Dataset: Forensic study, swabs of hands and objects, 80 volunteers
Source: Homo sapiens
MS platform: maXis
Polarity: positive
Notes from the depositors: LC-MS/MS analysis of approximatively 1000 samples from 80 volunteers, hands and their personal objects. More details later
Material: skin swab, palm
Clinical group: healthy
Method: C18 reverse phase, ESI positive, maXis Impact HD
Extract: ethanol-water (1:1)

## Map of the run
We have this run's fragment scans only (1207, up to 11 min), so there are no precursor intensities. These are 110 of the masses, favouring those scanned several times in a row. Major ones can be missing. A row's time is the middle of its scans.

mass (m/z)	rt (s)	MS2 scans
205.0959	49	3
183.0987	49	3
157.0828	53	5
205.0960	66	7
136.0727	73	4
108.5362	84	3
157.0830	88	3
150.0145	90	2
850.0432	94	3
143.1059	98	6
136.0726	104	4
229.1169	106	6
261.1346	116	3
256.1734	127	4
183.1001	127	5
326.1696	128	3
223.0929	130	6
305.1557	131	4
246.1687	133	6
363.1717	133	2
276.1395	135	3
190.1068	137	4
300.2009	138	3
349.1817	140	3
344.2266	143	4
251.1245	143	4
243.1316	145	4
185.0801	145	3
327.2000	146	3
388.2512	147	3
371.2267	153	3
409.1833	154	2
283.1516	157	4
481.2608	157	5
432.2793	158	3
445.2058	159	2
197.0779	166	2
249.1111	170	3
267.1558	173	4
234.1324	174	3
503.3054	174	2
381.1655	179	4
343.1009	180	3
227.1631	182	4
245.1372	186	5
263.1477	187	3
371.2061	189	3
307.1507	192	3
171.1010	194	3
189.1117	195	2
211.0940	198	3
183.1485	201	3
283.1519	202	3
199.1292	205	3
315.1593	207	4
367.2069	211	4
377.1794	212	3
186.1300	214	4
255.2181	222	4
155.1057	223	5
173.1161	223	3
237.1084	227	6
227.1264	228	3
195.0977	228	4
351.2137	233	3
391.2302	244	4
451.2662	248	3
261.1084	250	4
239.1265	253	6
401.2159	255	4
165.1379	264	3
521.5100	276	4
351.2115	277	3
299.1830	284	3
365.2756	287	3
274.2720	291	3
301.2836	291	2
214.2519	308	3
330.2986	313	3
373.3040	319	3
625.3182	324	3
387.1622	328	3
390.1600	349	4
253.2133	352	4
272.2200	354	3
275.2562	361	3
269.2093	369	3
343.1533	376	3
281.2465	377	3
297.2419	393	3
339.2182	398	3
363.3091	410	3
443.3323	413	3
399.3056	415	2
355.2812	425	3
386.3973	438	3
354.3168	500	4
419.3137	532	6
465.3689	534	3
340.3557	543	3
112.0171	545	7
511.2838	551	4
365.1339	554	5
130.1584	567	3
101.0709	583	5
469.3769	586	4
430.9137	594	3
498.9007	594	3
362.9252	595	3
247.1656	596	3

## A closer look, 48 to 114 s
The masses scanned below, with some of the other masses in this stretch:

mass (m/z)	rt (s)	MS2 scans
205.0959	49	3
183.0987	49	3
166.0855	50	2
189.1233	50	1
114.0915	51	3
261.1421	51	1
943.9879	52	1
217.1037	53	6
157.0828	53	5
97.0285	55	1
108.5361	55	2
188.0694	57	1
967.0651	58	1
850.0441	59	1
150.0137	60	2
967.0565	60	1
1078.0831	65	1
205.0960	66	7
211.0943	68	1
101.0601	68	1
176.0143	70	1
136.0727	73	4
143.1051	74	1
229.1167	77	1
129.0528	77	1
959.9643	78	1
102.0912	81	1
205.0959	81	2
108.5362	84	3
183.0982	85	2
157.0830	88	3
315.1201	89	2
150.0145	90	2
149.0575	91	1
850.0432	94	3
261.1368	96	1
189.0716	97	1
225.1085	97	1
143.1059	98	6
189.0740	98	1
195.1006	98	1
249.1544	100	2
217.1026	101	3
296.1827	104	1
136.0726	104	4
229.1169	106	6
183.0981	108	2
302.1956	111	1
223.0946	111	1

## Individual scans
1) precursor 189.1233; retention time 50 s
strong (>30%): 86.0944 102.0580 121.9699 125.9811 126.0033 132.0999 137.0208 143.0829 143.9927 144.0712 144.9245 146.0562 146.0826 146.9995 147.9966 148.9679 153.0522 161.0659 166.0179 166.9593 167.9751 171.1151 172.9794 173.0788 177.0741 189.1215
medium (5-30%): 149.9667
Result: Ion formula probably C8H17N2O3+. This scan alone may not settle the call. Some main peaks are unassigned, so the spectrum may be mixed.

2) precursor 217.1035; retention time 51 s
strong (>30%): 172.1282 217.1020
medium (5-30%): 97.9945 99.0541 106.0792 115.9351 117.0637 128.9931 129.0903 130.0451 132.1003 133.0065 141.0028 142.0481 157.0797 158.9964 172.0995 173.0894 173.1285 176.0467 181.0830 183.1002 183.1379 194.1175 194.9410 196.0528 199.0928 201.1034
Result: Ion formula probably C6H13N6O3+. Some main peaks are unassigned, so the spectrum may be mixed.

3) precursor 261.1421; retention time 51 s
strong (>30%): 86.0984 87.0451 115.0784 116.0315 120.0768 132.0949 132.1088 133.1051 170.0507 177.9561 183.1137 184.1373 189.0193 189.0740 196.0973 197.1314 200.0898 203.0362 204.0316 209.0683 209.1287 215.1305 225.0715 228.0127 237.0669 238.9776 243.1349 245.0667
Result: Ion formula probably C11H21N2O5+. The call may need more than this one scan. Some main peaks are unassigned, so the spectrum may be mixed.

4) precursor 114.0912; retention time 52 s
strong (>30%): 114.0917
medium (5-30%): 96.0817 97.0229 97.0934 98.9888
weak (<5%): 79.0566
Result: The ion is C6H12NO+.

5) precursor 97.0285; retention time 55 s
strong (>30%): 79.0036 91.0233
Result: Ion formula probably C5H5O2+. Possibly formed in the source.

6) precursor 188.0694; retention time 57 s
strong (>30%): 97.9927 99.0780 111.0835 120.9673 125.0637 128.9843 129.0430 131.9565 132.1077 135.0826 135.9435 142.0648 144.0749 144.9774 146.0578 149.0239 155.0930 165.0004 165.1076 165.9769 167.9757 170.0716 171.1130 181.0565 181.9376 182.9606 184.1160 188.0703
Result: Ion formula probably C11H10NO2+. This scan alone may not settle the call. Some main peaks are unassigned, so the spectrum may be mixed.

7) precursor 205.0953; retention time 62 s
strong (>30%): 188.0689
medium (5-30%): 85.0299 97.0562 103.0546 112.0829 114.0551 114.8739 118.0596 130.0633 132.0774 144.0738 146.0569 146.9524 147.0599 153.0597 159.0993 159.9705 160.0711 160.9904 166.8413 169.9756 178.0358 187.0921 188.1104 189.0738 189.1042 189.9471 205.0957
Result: Likely formula C11H12N2O2 ([M+H]+, ion C11H13N2O2+). This scan alone may not settle the call.
Assigned peaks: 103.0546: C8H7+ loss of C3H6N2O2 | 114.0551: C5H8NO2+ loss of C6H5N | 188.0689: C11H10NO2+ loss of NH3 | 205.0957: precursor
Possible structures for C11H12N2O2 [M+H]+ (probability): Tryptophan, NC(Cc1c[nH]c2ccccc12)C(=O)O 0.26 | 2-(1H-indol-3-ylmethylamino)acetic acid, O=C(O)CNCc1c[nH]c2ccccc12 0.03 | not listed 0.71

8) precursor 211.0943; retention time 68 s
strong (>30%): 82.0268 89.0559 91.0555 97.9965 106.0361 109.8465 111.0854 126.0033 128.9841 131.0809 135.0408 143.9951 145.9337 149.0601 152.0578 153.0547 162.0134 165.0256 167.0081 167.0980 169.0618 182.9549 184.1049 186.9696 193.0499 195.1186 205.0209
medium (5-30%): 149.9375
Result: Fragments with one fitting formula: 153.0547 C8H9O3+, 131.0809 C5H11N2O2+. No confident formula. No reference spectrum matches.

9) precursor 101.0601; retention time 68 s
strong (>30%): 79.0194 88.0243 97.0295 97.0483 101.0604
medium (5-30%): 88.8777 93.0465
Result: Ion formula probably C5H9O2+. This scan alone may not settle the call. Some main peaks are unassigned, so the spectrum may be mixed.

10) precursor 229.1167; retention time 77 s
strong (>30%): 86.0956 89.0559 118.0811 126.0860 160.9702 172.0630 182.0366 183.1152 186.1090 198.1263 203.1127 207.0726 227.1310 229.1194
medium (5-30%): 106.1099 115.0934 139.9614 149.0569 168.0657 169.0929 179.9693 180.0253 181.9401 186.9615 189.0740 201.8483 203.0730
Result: Ion formula probably C10H17N2O4+. This scan alone may not settle the call. Some main peaks are unassigned, so the spectrum may be mixed.

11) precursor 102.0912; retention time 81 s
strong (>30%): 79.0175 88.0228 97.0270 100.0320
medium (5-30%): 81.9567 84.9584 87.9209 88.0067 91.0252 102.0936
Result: Ion formula probably C5H12NO+. Some main peaks are unassigned, so the spectrum may be mixed.

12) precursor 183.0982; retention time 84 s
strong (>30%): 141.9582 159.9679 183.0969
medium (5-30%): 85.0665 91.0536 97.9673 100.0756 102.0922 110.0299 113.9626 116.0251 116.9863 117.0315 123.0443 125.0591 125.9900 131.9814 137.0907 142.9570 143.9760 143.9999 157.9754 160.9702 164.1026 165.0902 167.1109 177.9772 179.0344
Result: Ion formula probably C6H11N6O+. The call may need more than this one scan. Some main peaks are unassigned, so the spectrum may be mixed.

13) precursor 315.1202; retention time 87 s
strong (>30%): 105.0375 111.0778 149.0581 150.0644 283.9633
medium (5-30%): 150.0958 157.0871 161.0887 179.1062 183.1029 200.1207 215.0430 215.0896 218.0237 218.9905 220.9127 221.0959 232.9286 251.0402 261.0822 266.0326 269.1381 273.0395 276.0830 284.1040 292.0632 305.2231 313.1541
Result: Ion formula probably C18H19O5+. This scan alone may not settle the call. Some main peaks are unassigned, so the spectrum may be mixed.

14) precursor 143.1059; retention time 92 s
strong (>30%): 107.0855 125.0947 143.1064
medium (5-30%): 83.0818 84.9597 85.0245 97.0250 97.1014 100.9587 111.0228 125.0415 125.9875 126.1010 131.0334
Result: Likely formula C8H14O2 ([M+H]+, ion C8H15O2+).

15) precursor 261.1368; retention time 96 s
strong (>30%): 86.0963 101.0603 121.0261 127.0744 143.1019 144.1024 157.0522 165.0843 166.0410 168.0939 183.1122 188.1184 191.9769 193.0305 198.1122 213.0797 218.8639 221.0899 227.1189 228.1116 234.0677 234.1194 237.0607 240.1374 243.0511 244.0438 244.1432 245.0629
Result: Fragments with one fitting formula: 144.1024 C7H14NO2+, 101.0603 C5H9O2+, 86.0963 C5H12N+. Possible markers: 86.0963 (leucine or isoleucine immonium). No confident formula. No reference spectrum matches.

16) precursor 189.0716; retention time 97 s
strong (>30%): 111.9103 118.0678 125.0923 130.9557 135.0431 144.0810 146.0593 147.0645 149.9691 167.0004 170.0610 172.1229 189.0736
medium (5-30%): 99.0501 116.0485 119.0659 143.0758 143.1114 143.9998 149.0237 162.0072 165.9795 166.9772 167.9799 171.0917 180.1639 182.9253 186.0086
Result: No confident formula. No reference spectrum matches.

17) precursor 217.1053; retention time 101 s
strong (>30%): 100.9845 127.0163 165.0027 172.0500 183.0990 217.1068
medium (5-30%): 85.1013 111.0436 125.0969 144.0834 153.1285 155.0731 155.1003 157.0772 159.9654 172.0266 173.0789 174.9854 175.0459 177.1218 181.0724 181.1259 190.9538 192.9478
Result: Ion formula probably C10H17O5+. The call may need more than this one scan. Some main peaks are unassigned, so the spectrum may be mixed.

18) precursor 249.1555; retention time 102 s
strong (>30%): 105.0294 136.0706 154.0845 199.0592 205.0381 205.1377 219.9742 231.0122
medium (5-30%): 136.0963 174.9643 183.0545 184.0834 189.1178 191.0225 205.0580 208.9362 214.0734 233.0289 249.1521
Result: Ion formula probably C12H22N2NaO2+. Another ion of the same compound would help confirm this. Some main peaks are unassigned, so the spectrum may be mixed.

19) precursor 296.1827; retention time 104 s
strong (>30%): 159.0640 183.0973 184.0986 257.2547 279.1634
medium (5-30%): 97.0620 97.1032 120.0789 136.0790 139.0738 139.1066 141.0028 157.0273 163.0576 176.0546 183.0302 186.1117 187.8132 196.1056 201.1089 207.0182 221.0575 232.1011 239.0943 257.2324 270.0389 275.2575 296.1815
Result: Ion formula probably C16H26NO4+. The call may need more than this one scan. Some main peaks are unassigned, so the spectrum may be mixed.

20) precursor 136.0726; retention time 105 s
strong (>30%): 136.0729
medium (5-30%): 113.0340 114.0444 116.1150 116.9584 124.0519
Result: Ion formula probably C6H11NNaO+. This scan alone may not settle the call.

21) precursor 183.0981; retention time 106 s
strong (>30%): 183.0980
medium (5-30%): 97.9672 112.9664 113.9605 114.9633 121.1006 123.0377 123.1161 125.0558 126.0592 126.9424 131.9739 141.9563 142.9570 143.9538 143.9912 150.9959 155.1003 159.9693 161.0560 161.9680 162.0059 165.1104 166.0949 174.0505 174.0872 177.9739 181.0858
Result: No confident formula. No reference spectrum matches.

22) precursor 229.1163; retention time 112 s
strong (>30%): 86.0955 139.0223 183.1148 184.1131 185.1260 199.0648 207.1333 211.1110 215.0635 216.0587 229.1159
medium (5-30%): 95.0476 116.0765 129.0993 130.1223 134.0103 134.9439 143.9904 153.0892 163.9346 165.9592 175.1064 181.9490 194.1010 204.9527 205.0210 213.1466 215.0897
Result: Ion formula probably C10H17N2O4+. This scan alone may not settle the call. Some main peaks are unassigned, so the spectrum may be mixed.

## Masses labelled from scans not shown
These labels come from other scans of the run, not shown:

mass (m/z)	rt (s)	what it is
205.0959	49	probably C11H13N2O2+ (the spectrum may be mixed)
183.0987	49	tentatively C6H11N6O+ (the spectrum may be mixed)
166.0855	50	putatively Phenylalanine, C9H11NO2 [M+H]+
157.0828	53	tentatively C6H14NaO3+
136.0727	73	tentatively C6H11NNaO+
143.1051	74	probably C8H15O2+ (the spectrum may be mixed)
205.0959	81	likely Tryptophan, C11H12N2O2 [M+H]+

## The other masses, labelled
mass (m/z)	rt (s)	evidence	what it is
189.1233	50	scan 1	tentatively C8H17N2O3+ (the spectrum may be mixed)
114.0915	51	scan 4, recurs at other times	probably C6H12NO+ (perhaps background, or a peak's tail)
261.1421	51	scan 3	tentatively C11H21N2O5+ (the spectrum may be mixed)
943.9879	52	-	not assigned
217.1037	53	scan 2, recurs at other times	tentatively C6H13N6O3+ (the spectrum may be mixed) (perhaps background, or a peak's tail)
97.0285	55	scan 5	tentatively C5H5O2+
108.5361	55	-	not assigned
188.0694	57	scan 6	tentatively C11H10NO2+ (the spectrum may be mixed)
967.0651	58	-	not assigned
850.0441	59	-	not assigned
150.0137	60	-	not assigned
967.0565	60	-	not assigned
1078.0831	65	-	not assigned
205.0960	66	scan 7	probably C11H12N2O2 [M+H]+
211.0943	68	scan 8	not assigned
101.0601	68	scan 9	tentatively C5H9O2+ (the spectrum may be mixed)
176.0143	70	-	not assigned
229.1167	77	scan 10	tentatively C10H17N2O4+ (the spectrum may be mixed)
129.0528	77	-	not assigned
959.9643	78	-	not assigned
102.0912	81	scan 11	tentatively C5H12NO+ (the spectrum may be mixed)
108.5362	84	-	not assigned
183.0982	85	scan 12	tentatively C6H11N6O+ (the spectrum may be mixed)
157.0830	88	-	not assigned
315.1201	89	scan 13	tentatively C18H19O5+ (the spectrum may be mixed)
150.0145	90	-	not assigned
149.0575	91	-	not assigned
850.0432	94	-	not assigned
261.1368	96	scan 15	not assigned
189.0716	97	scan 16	not assigned
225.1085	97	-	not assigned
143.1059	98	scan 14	probably C8H14O2 [M+H]+
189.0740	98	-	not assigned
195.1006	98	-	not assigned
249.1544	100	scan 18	tentatively C12H22N2NaO2+ (the spectrum may be mixed)
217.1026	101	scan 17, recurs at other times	tentatively C10H17O5+ (the spectrum may be mixed) (perhaps background, or a peak's tail)
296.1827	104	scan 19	tentatively C16H26NO4+ (the spectrum may be mixed)
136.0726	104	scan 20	tentatively C6H11NNaO+
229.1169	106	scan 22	tentatively C10H17N2O4+ (the spectrum may be mixed)
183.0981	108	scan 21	not assigned
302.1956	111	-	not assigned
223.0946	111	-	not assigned